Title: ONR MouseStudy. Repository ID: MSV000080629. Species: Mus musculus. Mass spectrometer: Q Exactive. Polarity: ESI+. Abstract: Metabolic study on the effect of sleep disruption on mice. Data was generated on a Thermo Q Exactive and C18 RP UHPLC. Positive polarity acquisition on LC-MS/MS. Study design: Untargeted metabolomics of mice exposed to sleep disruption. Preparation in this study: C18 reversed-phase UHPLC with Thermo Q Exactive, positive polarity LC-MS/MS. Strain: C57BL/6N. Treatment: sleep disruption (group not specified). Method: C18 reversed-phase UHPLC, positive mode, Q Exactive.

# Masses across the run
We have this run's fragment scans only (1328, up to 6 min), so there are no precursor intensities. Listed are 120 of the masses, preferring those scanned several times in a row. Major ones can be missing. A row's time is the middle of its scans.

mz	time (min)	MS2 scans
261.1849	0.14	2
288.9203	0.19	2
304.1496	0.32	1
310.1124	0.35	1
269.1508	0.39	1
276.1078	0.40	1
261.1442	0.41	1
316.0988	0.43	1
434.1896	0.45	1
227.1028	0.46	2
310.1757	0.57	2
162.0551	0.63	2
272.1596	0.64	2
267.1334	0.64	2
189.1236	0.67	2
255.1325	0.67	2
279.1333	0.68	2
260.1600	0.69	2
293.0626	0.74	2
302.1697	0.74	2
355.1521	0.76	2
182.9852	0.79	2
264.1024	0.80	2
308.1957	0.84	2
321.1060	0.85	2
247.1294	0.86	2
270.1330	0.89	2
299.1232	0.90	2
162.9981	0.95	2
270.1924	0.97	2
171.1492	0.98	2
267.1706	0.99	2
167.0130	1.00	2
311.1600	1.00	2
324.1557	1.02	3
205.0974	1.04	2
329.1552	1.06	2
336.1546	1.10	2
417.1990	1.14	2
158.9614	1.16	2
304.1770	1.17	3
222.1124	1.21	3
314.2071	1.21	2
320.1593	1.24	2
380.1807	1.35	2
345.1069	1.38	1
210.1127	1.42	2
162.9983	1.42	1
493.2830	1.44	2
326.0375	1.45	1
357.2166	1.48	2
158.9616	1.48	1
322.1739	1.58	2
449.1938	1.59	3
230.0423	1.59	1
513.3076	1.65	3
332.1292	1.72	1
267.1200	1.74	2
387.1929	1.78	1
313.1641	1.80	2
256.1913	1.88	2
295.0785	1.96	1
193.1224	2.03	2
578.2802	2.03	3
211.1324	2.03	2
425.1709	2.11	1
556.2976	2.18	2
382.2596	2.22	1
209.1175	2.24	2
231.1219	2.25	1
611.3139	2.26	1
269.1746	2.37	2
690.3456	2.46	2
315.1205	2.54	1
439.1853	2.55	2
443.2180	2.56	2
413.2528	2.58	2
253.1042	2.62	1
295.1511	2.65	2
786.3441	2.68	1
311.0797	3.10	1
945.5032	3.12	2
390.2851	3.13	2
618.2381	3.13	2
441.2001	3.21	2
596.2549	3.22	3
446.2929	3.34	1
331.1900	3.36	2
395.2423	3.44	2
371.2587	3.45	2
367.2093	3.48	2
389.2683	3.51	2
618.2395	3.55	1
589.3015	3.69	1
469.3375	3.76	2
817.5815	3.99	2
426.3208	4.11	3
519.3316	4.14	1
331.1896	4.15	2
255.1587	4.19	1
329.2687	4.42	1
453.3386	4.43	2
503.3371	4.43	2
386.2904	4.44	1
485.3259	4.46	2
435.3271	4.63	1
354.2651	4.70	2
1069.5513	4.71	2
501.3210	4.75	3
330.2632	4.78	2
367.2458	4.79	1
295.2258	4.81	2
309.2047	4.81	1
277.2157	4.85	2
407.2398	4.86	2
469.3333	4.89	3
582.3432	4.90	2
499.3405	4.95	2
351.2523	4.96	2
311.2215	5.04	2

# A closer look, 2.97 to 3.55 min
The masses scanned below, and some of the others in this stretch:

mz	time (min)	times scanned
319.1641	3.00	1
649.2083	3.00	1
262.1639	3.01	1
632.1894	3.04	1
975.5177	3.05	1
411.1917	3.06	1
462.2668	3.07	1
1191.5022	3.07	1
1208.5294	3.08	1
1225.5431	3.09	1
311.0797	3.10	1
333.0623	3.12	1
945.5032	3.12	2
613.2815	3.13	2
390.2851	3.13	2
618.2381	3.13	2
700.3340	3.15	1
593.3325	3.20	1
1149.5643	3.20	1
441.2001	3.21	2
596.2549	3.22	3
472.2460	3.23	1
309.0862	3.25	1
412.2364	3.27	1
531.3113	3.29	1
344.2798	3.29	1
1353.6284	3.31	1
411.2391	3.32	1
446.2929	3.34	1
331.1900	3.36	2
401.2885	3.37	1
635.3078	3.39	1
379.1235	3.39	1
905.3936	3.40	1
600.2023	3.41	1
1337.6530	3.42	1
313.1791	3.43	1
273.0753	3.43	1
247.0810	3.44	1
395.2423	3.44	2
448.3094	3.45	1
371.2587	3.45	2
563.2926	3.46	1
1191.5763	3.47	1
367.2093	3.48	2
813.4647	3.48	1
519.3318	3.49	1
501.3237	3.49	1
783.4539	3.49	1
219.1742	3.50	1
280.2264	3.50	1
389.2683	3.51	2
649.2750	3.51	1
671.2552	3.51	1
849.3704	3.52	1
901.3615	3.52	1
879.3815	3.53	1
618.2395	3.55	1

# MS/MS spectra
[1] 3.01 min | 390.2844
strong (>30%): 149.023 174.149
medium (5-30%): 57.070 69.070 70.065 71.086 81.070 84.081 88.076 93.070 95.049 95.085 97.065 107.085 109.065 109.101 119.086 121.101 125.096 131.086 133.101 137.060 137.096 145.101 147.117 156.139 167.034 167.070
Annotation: Tentative composition C20H40NO6+.
Peak assignments:
  57.070: C4H9+
  69.070: C5H9+
  71.086: C5H11+
  81.070: C6H9+
  93.070: C7H9+
  95.049: C6H7O+
  95.085: C7H11+
  97.065: C6H9O+
  107.085: C8H11+
  109.065: C7H9O+
  109.101: C8H13+
  119.086: C9H11+
  121.101: C9H13+
  125.096: C8H13O+
  131.086: C10H11+
  133.101: C10H13+
  137.060: C8H9O2+
  137.096: C9H13O+
  145.101: C11H13+
  147.117: C11H15+
  149.023: C8H5O3+
  156.139: C9H18NO+
  167.034: C8H7O4+
  167.070: C9H11O3+
  174.149: C9H20NO2+

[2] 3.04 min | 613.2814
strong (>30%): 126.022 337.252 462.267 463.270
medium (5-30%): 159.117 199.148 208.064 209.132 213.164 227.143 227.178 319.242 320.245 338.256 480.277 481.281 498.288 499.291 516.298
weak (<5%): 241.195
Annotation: [M+NH4]+ of C26H45NO10S2; a weak lead is 3-Sulfocholyltaurine, CC(CCC(=O)NCCS(=O)(=O)O)C1CCC2C3C(O)CC4CC(OS(=O)(=O)O)CCC4(C)C3CC(O)C12C or something close to it. Likely class: Steroids and steroid derivatives.
Peak assignments:
  126.022: C2H8NO3S+
  159.117: C12H15+
  199.148: C15H19+
  208.064: C7H14NO4S+
  213.164: C16H21+
  227.143: C16H19O+
  227.178: C17H23+
  241.195: C18H25+
  462.267: C22H40NO9+
  480.277: C22H42NO10+
  498.288: C23H48NO6S2+
  516.298: C26H46NO7S+
Ranked candidates for C26H45NO10S2 [M+NH4]+:
  3-Sulfocholyltaurine, CC(CCC(=O)NCCS(=O)(=O)O)C1CCC2C3C(O)CC4CC(OS(=O)(=O)O)CCC4(C)C3CC(O)C12C, p=0.28
  CC(CCC(=O)NCCS(=O)(=O)O)C1CCC2C3C(OS(=O)(=O)O)CC4CC(O)CCC4(C)C3CC(O)C12C, p=0.14
  CC(CCC(=O)NCCS(=O)(=O)O)C1CCC2C3C(O)CC4CC(O)CCC4(C)C3CC(OS(=O)(=O)O)C12C (in silico), p=0.03
  none of these, p=0.55

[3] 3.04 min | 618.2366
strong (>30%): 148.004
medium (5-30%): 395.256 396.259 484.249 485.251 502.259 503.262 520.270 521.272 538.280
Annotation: [M+Na]+ of C26H45NO10S2; a weak lead is 3-Sulfocholyltaurine, CC(CCC(=O)NCCS(=O)(=O)O)C1CCC2C3C(O)CC4CC(OS(=O)(=O)O)CCC4(C)C3CC(O)C12C or something close to it. Likely class: Steroids and steroid derivatives.
Peak assignments:
  520.270: C26H43NNaO6S+
  538.280: C26H45NNaO7S+
Ranked candidates for C26H45NO10S2 [M+Na]+:
  3-Sulfocholyltaurine, CC(CCC(=O)NCCS(=O)(=O)O)C1CCC2C3C(O)CC4CC(OS(=O)(=O)O)CCC4(C)C3CC(O)C12C, p=0.14
  CC(CCC(=O)NCCS(=O)(=O)O)C1CCC2C3C(OS(=O)(=O)O)CC4CC(O)CCC4(C)C3CC(O)C12C, p=0.09
  CC(CCC(=O)NCCS(=O)(=O)O)C1CCC2C3C(OS(=O)(=O)O)C(O)C4CC(O)CCC4(C)C3CCC12C, p=0.07
  none of these, p=0.70

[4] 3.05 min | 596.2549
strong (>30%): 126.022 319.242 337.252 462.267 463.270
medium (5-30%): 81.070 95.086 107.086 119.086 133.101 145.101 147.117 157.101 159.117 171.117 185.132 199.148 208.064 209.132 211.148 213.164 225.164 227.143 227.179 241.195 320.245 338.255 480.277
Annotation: [M+H]+ of C26H45NO10S2; a weak lead is 3-Sulfocholyltaurine, CC(CCC(=O)NCCS(=O)(=O)O)C1CCC2C3C(O)CC4CC(OS(=O)(=O)O)CCC4(C)C3CC(O)C12C or something close to it. Likely class: Steroids and steroid derivatives.
Peak assignments:
  81.070: C6H9+
  95.086: C7H11+
  107.086: C8H11+
  119.086: C9H11+
  126.022: C2H8NO3S+
  133.101: C10H13+
  145.101: C11H13+
  147.117: C11H15+
  157.101: C12H13+
  159.117: C12H15+
  171.117: C13H15+
  185.132: C14H17+
  199.148: C15H19+
  208.064: C7H14NO4S+
  209.132: C16H17+
  211.148: C16H19+
  213.164: C16H21+
  225.164: C17H21+
  227.143: C16H19O+
  227.179: C17H23+
  241.195: C18H25+
  319.242: C24H31+
  337.252: C24H33O+
Ranked candidates for C26H45NO10S2 [M+H]+:
  3-Sulfocholyltaurine, CC(CCC(=O)NCCS(=O)(=O)O)C1CCC2C3C(O)CC4CC(OS(=O)(=O)O)CCC4(C)C3CC(O)C12C, p=0.40
  CC(CCC(=O)NCCS(=O)(=O)O)C1CCC2C3C(OS(=O)(=O)O)CC4CC(O)CCC4(C)C3CC(O)C12C, p=0.13
  CC(CCC(=O)NCCS(=O)(=O)O)C1CCC2C3C(OS(=O)(=O)O)C(O)C4CC(O)CCC4(C)C3CCC12C, p=0.06
  none of these, p=0.41

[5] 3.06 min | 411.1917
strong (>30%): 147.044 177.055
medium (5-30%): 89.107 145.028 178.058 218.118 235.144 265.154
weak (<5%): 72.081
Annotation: Likely COc1cc(C=CC(=O)NCCCCNC(=O)C=Cc2ccc(O)cc2)ccc1O (C23H26N2O5, [M+H]+). Likely class: Cinnamic acids and derivatives.
Peak assignments:
  72.081: C4H10N+
  89.107: C4H13N2+
  145.028: C9H5O2+
  147.044: C9H7O2+ coumaroyl acylium
  177.055: C10H9O3+ feruloyl acylium
  218.118: C13H16NO2+ (*CCCCNC(=O)C=Cc1ccc(O)cc1)
  235.144: C13H19N2O2+ (*NCCCCNC(=O)C=Cc1ccc(O)cc1)
  265.154: C14H21N2O3+
Ranked candidates for C23H26N2O5 [M+H]+:
  COc1cc(C=CC(=O)NCCCCNC(=O)C=Cc2ccc(O)cc2)ccc1O, p=0.71
  Coumaroyl feruloylputrescine, COc1cc(C=CC(=O)N(CCCCN)C(=O)C=Cc2ccc(O)cc2)ccc1O, p=0.04
  none of these, p=0.25

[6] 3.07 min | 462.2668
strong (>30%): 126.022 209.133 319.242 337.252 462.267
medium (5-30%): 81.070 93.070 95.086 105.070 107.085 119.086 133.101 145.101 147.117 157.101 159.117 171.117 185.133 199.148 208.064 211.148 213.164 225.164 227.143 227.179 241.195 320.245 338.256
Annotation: Tentative composition C26H40NO4S+.
Peak assignments:
  81.070: C6H9+
  93.070: C7H9+
  95.086: C7H11+
  105.070: C8H9+
  107.085: C8H11+
  119.086: C9H11+
  126.022: C2H8NO3S+
  133.101: C10H13+
  145.101: C11H13+
  147.117: C11H15+
  157.101: C12H13+
  159.117: C12H15+
  171.117: C13H15+
  185.133: C14H17+
  199.148: C15H19+
  208.064: C7H14NO4S+
  209.133: C16H17+
  211.148: C16H19+
  213.164: C16H21+
  225.164: C17H21+
  227.143: C16H19O+
  227.179: C17H23+
  241.195: C18H25+
  319.242: C24H31+
  337.252: C24H33O+
  462.267: C26H40NO4S+ (precursor)

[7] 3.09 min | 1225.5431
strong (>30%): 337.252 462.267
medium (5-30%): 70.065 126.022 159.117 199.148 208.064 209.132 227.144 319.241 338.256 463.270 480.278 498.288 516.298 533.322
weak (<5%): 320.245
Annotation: By mass alone: 159.117 C12H15+, 70.065 C4H8N+.

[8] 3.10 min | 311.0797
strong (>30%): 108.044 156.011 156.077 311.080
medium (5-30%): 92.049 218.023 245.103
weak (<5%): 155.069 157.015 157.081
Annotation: Sulfadimethoxine, C12H14N4O4S, [M+H]+, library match (level 2). SMILES n1c(OC)cc(NS(=O)(=O)c2ccc(N)cc2)nc1OC The spectrum does not separate it from Sulfadoxine (COc1ncnc(NS(=O)(=O)c2ccc(N)cc2)c1OC). Belongs to Benzenoids > Benzene and substituted derivatives.
Peak assignments:
  92.049: C6H6N+
  108.044: C6H6NO+
  156.011: C6H6NO2S+
  156.077: C6H10N3O2+
  218.023: C6H8N3O4S+
  245.103: C12H13N4O2+
  311.080: C12H15N4O4S+ (precursor)

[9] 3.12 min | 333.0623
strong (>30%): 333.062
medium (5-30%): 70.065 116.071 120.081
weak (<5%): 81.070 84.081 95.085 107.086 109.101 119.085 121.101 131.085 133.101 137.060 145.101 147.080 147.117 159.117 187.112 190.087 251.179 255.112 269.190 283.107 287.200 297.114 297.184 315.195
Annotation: Comes out with scan 8, and the two masses fit one molecule, C12H14N4O4S, as [M+H]+ there and [M+Na]+ here. Likely Sulfadimethoxine, COc1cc(NS(=O)(=O)c2ccc(N)cc2)nc(OC)n1 (C12H14N4O4S, [M+Na]+). Likely class: Benzene and substituted derivatives. This ion alone may not settle the call.
Peak assignments:
  70.065: C4H8N+
  81.070: C6H9+
  84.081: C5H10N+
  95.085: C7H11+
  107.086: C8H11+
  109.101: C8H13+
  116.071: C5H10NO2+
  119.085: C9H11+
  120.081: C8H10N+
  121.101: C9H13+
  131.085: C10H11+
  133.101: C10H13+
  137.060: C8H9O2+
  147.080: C10H11O+
  187.112: C11H13N3+•
  190.087: C11H12NO2+
  333.062: C12H14N4NaO4S+ (precursor)

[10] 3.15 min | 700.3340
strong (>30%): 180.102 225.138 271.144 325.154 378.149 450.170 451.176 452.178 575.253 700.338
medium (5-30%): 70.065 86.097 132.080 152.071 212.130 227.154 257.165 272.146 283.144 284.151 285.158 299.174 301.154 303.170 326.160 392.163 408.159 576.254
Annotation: By mass alone: 132.080 C9H10N+, 86.097 C5H12N+, 70.065 C4H8N+.

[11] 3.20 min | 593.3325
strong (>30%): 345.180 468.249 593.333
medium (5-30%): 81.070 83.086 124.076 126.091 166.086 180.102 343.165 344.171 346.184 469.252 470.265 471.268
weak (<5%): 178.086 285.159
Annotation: Tentatively Urobilinogen, CCC1=C(C)C(Cc2[nH]c(Cc3[nH]c(CC4NC(=O)C(C)=C4CC)c(C)c3CCC(=O)O)c(CCC(=O)O)c2C)NC1=O (C33H44N4O6, [M+H]+). Likely class: Tetrapyrroles and derivatives.
Peak assignments:
  81.070: C6H9+
  83.086: C6H11+
  124.076: C7H10NO+
  126.091: C7H12NO+
  166.086: C9H12NO2+
  178.086: C10H12NO2+
  180.102: C10H14NO2+
  285.159: C17H21N2O2+
  343.165: C19H23N2O4+
  345.180: C19H25N2O4+
  468.249: C26H34N3O5+
  470.265: C26H36N3O5+
  593.333: C33H45N4O6+ (precursor)
Ranked candidates for C33H44N4O6 [M+H]+:
  Urobilinogen, CCC1=C(C)C(Cc2[nH]c(Cc3[nH]c(CC4NC(=O)C(C)=C4CC)c(C)c3CCC(=O)O)c(CCC(=O)O)c2C)NC1=O, p=0.54
  none of these, p=0.46

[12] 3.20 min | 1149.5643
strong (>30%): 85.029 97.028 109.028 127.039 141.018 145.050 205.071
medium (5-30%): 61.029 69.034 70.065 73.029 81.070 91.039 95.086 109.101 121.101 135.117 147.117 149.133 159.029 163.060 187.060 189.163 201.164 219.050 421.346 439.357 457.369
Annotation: By mass alone: 149.133 C11H17+, 147.117 C11H15+, 135.117 C10H15+, 121.101 C9H13+, 109.101 C8H13+, 95.086 C7H11+, 91.039 C3H7O3+, 85.029 C4H5O2+, 81.070 C6H9+, 73.029 C3H5O2+, 70.065 C4H8N+, 61.029 C2H5O2+.

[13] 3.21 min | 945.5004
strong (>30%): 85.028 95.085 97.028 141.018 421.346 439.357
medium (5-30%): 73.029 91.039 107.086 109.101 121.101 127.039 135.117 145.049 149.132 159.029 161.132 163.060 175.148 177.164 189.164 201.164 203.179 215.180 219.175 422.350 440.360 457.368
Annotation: By mass alone: 161.132 C12H17+, 149.132 C11H17+, 135.117 C10H15+, 121.101 C9H13+, 109.101 C8H13+, 107.086 C8H11+, 95.085 C7H11+, 91.039 C3H7O3+, 85.028 C4H5O2+, 73.029 C3H5O2+.

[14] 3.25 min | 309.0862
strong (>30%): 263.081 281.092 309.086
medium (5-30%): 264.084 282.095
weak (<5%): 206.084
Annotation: Likely Flazin, O=C(O)c1cc2c([nH]c3ccccc32)c(-c2ccc(CO)o2)n1 (C17H12N2O4, [M+H]+).
Peak assignments:
  263.081: C16H11N2O2+
  281.092: C16H13N2O3+
  309.086: C17H13N2O4+ (precursor)
Ranked candidates for C17H12N2O4 [M+H]+:
  Flazin, O=C(O)c1cc2c([nH]c3ccccc32)c(-c2ccc(CO)o2)n1, p=0.75
  none of these, p=0.25

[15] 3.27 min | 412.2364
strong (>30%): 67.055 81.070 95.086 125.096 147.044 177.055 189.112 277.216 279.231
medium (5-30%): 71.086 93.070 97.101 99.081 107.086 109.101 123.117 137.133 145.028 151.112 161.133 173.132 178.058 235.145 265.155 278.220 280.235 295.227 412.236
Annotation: Tentative composition C18H38NO7S+. This scan alone may not settle the call.
Peak assignments:
  67.055: C5H7+
  71.086: C5H11+
  81.070: C6H9+
  93.070: C7H9+
  95.086: C7H11+
  97.101: C7H13+
  99.081: C6H11O+
  107.086: C8H11+
  109.101: C8H13+
  123.117: C9H15+
  125.096: C8H13O+
  137.133: C10H17+
  145.028: C9H5O2+
  147.044: C9H7O2+
  151.112: C10H15O+
  161.133: C12H17+
  173.132: C13H17+
  177.055: C10H9O3+
  189.112: C9H17O4+
  412.236: C18H38NO7S+ (precursor)

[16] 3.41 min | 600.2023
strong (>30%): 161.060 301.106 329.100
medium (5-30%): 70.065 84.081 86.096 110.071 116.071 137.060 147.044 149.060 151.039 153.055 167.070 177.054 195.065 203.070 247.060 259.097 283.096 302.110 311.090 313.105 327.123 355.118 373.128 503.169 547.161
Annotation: Ion formula C30H34NO12+; adduct and structure open.
Peak assignments:
  137.060: C8H9O2+
  147.044: C9H7O2+
  149.060: C9H9O2+
  151.039: C8H7O3+
  153.055: C8H9O3+
  161.060: C10H9O2+
  167.070: C9H11O3+
  177.054: C10H9O3+
  195.065: C10H11O4+
  203.070: C12H11O3+
  247.060: C13H11O5+
  259.097: C15H15O4+
  283.096: C17H15O4+
  301.106: C17H17O5+
  311.090: C18H15O5+
  313.105: C18H17O5+
  327.123: C19H19O5+
  329.100: C18H17O6+
  355.118: C20H19O6+
  373.128: C20H21O7+
  503.169: C29H27O8+
  547.161: C30H27O10+

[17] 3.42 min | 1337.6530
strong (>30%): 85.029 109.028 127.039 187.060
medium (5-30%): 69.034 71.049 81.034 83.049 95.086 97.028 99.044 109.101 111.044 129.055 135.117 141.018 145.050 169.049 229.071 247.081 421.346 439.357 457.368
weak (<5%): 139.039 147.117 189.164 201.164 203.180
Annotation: By mass alone: 135.117 C10H15+, 109.101 C8H13+, 95.086 C7H11+, 85.029 C4H5O2+.

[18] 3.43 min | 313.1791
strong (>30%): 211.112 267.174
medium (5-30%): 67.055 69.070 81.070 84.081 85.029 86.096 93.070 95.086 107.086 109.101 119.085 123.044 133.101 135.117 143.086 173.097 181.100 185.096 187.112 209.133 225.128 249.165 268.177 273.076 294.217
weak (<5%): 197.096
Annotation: Ion formula C20H25O3+; adduct and structure open.
Peak assignments:
  67.055: C5H7+
  69.070: C5H9+
  81.070: C6H9+
  85.029: C4H5O2+
  93.070: C7H9+
  95.086: C7H11+
  107.086: C8H11+
  109.101: C8H13+
  119.085: C9H11+
  123.044: C7H7O2+
  133.101: C10H13+
  135.117: C10H15+
  143.086: C11H11+
  173.097: C12H13O+
  181.100: C14H13+
  185.096: C13H13O+
  187.112: C13H15O+
  197.096: C14H13O+
  209.133: C16H17+
  211.112: C15H15O+
  225.128: C16H17O+
  249.165: C19H21+
  267.174: C19H23O+

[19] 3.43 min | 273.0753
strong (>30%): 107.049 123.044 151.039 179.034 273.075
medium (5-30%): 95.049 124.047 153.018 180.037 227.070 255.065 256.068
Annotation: Ion formula C15H13O5+; adduct and structure open. Likely class: Isoflavonoids.
Peak assignments:
  95.049: C6H7O+
  107.049: C7H7O+
  123.044: C7H7O2+
  151.039: C8H7O3+
  153.018: C7H5O4+
  179.034: C9H7O4+
  227.070: C14H11O3+
  255.065: C15H11O4+
  273.075: C15H13O5+ (precursor)

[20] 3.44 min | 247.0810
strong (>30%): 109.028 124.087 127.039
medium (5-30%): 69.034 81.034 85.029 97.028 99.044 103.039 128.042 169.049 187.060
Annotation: Ion formula C10H15O7+; adduct and structure open.
Peak assignments:
  69.034: C4H5O+
  81.034: C5H5O+
  85.029: C4H5O2+
  97.028: C5H5O2+
  99.044: C5H7O2+
  103.039: C4H7O3+
  109.028: C6H5O2+
  127.039: C6H7O3+
  169.049: C8H9O4+
  187.060: C8H11O5+
Ranked candidates:
  CC(=O)OC1C2COC(O2)C(OC(C)=O)C1O as [M+H]+, p=0.09
  cellulose acetate, CC(=O)OCC1OC(O)C(OC(C)=O)C(O)C1O as [M+H-H2O]+, p=0.05
  CC(=O)OC1C2OCC(O2)C(O)C1OC(C)=O as [M+H]+, p=0.04
  CC(=O)OCC1OC(O)(COC(C)=O)C(O)C1O as [M+H-H2O]+, p=0.04
  none of these, p=0.78

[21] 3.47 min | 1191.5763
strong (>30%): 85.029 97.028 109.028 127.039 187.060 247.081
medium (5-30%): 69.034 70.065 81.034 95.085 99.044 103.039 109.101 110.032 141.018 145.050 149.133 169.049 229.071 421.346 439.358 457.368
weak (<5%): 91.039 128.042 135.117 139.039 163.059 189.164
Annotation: Ion formula C57H91O26+; adduct and structure open. Likely class: Organooxygen compounds.
Peak assignments:
  69.034: C4H5O+
  81.034: C5H5O+
  85.029: C4H5O2+
  91.039: C3H7O3+
  95.085: C7H11+
  97.028: C5H5O2+
  99.044: C5H7O2+
  103.039: C4H7O3+
  109.028: C6H5O2+
  109.101: C8H13+
  127.039: C6H7O3+
  135.117: C10H15+
  139.039: C7H7O3+
  141.018: C6H5O4+
  145.050: C6H9O4+
  149.133: C11H17+
  163.059: C6H11O5+
  169.049: C8H9O4+
  187.060: C8H11O5+
  189.164: C14H21+
  229.071: C10H13O6+
  247.081: C10H15O7+
  421.346: C30H45O+
  439.358: C30H47O2+
  457.368: C30H49O3+

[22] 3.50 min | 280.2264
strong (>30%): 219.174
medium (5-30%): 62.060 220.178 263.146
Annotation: Ion C17H30NO2+, likely [M+H]+ of C17H29NO2; structure open. Likely class: Benzene and substituted derivatives.
Peak assignments:
  62.060: C2H8NO+
  219.174: C15H23O+
Ranked candidates for C17H29NO2 [M+H]+:
  2,6-ditert-butyl-4-[(2-hydroxyethylamino)methyl]phenol, CC(C)(C)c1cc(CNCCO)cc(C(C)(C)C)c1O, p=0.35
  none of these, p=0.65

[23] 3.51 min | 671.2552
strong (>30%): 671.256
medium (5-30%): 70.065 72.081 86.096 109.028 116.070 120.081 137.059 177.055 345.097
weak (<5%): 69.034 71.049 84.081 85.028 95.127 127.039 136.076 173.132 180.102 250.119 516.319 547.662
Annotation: Ion C35H40N2NaO10+, likely [M+Na]+ of C35H40N2O10; structure open. This ion alone may not settle the call.
Peak assignments:
  69.034: C4H5O+
  70.065: C4H8N+
  71.049: C4H7O+
  72.081: C4H10N+
  84.081: C5H10N+
  85.028: C4H5O2+
  86.096: C5H12N+
  109.028: C6H5O2+
  116.070: C5H10NO2+
  120.081: C8H10N+
  127.039: C6H7O3+
  136.076: C8H10NO+
  137.059: C8H9O2+
  173.132: C13H17+
  177.055: C10H9O3+
  180.102: C10H14NO2+
  250.119: C15H17NNaO+
  671.256: C35H40N2NaO10+ (precursor)

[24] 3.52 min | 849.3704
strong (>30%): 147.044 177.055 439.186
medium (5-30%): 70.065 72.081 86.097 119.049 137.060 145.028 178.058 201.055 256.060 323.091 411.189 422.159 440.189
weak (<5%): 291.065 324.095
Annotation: By mass alone: 86.097 C5H12N+, 72.081 C4H10N+, 70.065 C4H8N+.

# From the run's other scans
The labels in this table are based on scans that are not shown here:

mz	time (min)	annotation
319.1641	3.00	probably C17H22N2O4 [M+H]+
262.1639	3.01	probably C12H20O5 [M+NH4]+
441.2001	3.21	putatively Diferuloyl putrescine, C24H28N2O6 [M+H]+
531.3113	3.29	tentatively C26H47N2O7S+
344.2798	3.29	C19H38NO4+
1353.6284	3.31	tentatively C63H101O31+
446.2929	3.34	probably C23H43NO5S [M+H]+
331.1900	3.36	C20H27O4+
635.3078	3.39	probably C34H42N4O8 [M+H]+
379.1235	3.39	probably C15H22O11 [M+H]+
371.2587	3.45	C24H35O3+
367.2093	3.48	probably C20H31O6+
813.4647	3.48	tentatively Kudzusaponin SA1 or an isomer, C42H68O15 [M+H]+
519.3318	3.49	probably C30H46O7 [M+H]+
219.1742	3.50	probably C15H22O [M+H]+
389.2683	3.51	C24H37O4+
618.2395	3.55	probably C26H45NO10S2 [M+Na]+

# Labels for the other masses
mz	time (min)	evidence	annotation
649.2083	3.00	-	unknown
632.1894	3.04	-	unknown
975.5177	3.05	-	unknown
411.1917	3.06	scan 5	likely COc1cc(C=CC(=O)NCCCCNC(=O)C=Cc2ccc(O)cc2)ccc1O, C23H26N2O5 [M+H]+
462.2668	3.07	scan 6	tentatively C26H40NO4S+
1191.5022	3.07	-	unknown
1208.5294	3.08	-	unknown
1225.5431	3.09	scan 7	unknown
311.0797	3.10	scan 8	putatively Sulfadimethoxine or an isomer, C12H14N4O4S [M+H]+, often an added standard
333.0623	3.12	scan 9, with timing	probably [M+Na]+ of the molecule that gives 311.0797 (putatively Sulfadimethoxine or an isomer), often an added standard
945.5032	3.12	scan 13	unknown
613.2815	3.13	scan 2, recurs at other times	tentatively 3-Sulfocholyltaurine or an isomer, C26H45NO10S2 [M+NH4]+ (perhaps background, or a peak's tail)
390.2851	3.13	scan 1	tentatively C20H40NO6+
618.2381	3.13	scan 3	tentatively 3-Sulfocholyltaurine or an isomer, C26H45NO10S2 [M+Na]+
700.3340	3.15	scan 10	unknown
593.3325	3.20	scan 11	tentatively Urobilinogen, C33H44N4O6 [M+H]+
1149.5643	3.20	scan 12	unknown
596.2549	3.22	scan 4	tentatively 3-Sulfocholyltaurine or an isomer, C26H45NO10S2 [M+H]+
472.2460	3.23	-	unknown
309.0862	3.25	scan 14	likely Flazin, C17H12N2O4 [M+H]+
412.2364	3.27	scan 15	tentatively C18H38NO7S+
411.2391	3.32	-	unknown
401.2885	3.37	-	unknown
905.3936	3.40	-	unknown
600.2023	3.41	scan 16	C30H34NO12+
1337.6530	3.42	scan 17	unknown
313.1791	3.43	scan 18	C20H25O3+
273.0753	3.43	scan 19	C15H13O5+
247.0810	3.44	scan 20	C10H15O7+
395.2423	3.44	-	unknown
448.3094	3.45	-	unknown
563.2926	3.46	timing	probably [M+2Na-H]+ of the molecule that gives 519.3318 (C30H46O7)
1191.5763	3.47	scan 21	C57H91O26+
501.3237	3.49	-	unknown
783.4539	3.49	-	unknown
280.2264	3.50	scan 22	probably C17H29NO2 [M+H]+
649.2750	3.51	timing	probably [M+H]+ of the molecule that gives 671.2552 (C35H40N2O10)
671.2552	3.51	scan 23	probably C35H40N2O10 [M+Na]+
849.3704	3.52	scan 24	unknown
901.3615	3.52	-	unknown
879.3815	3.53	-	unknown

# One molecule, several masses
- At 3.10 min, 2 masses probably come from one molecule, putatively Sulfadimethoxine or an isomer (C12H14N4O4S), often an added standard: 311.0797 [M+H]+ and 333.0623 [M+Na]+.
- At 3.49 min, 2 masses probably come from one molecule, C30H46O7: 519.3318 [M+H]+ and 563.2926 [M+2Na-H]+.
- At 3.51 min, 2 masses probably come from one molecule, C35H40N2O10: 671.2552 [M+Na]+ and 649.2750 [M+H]+.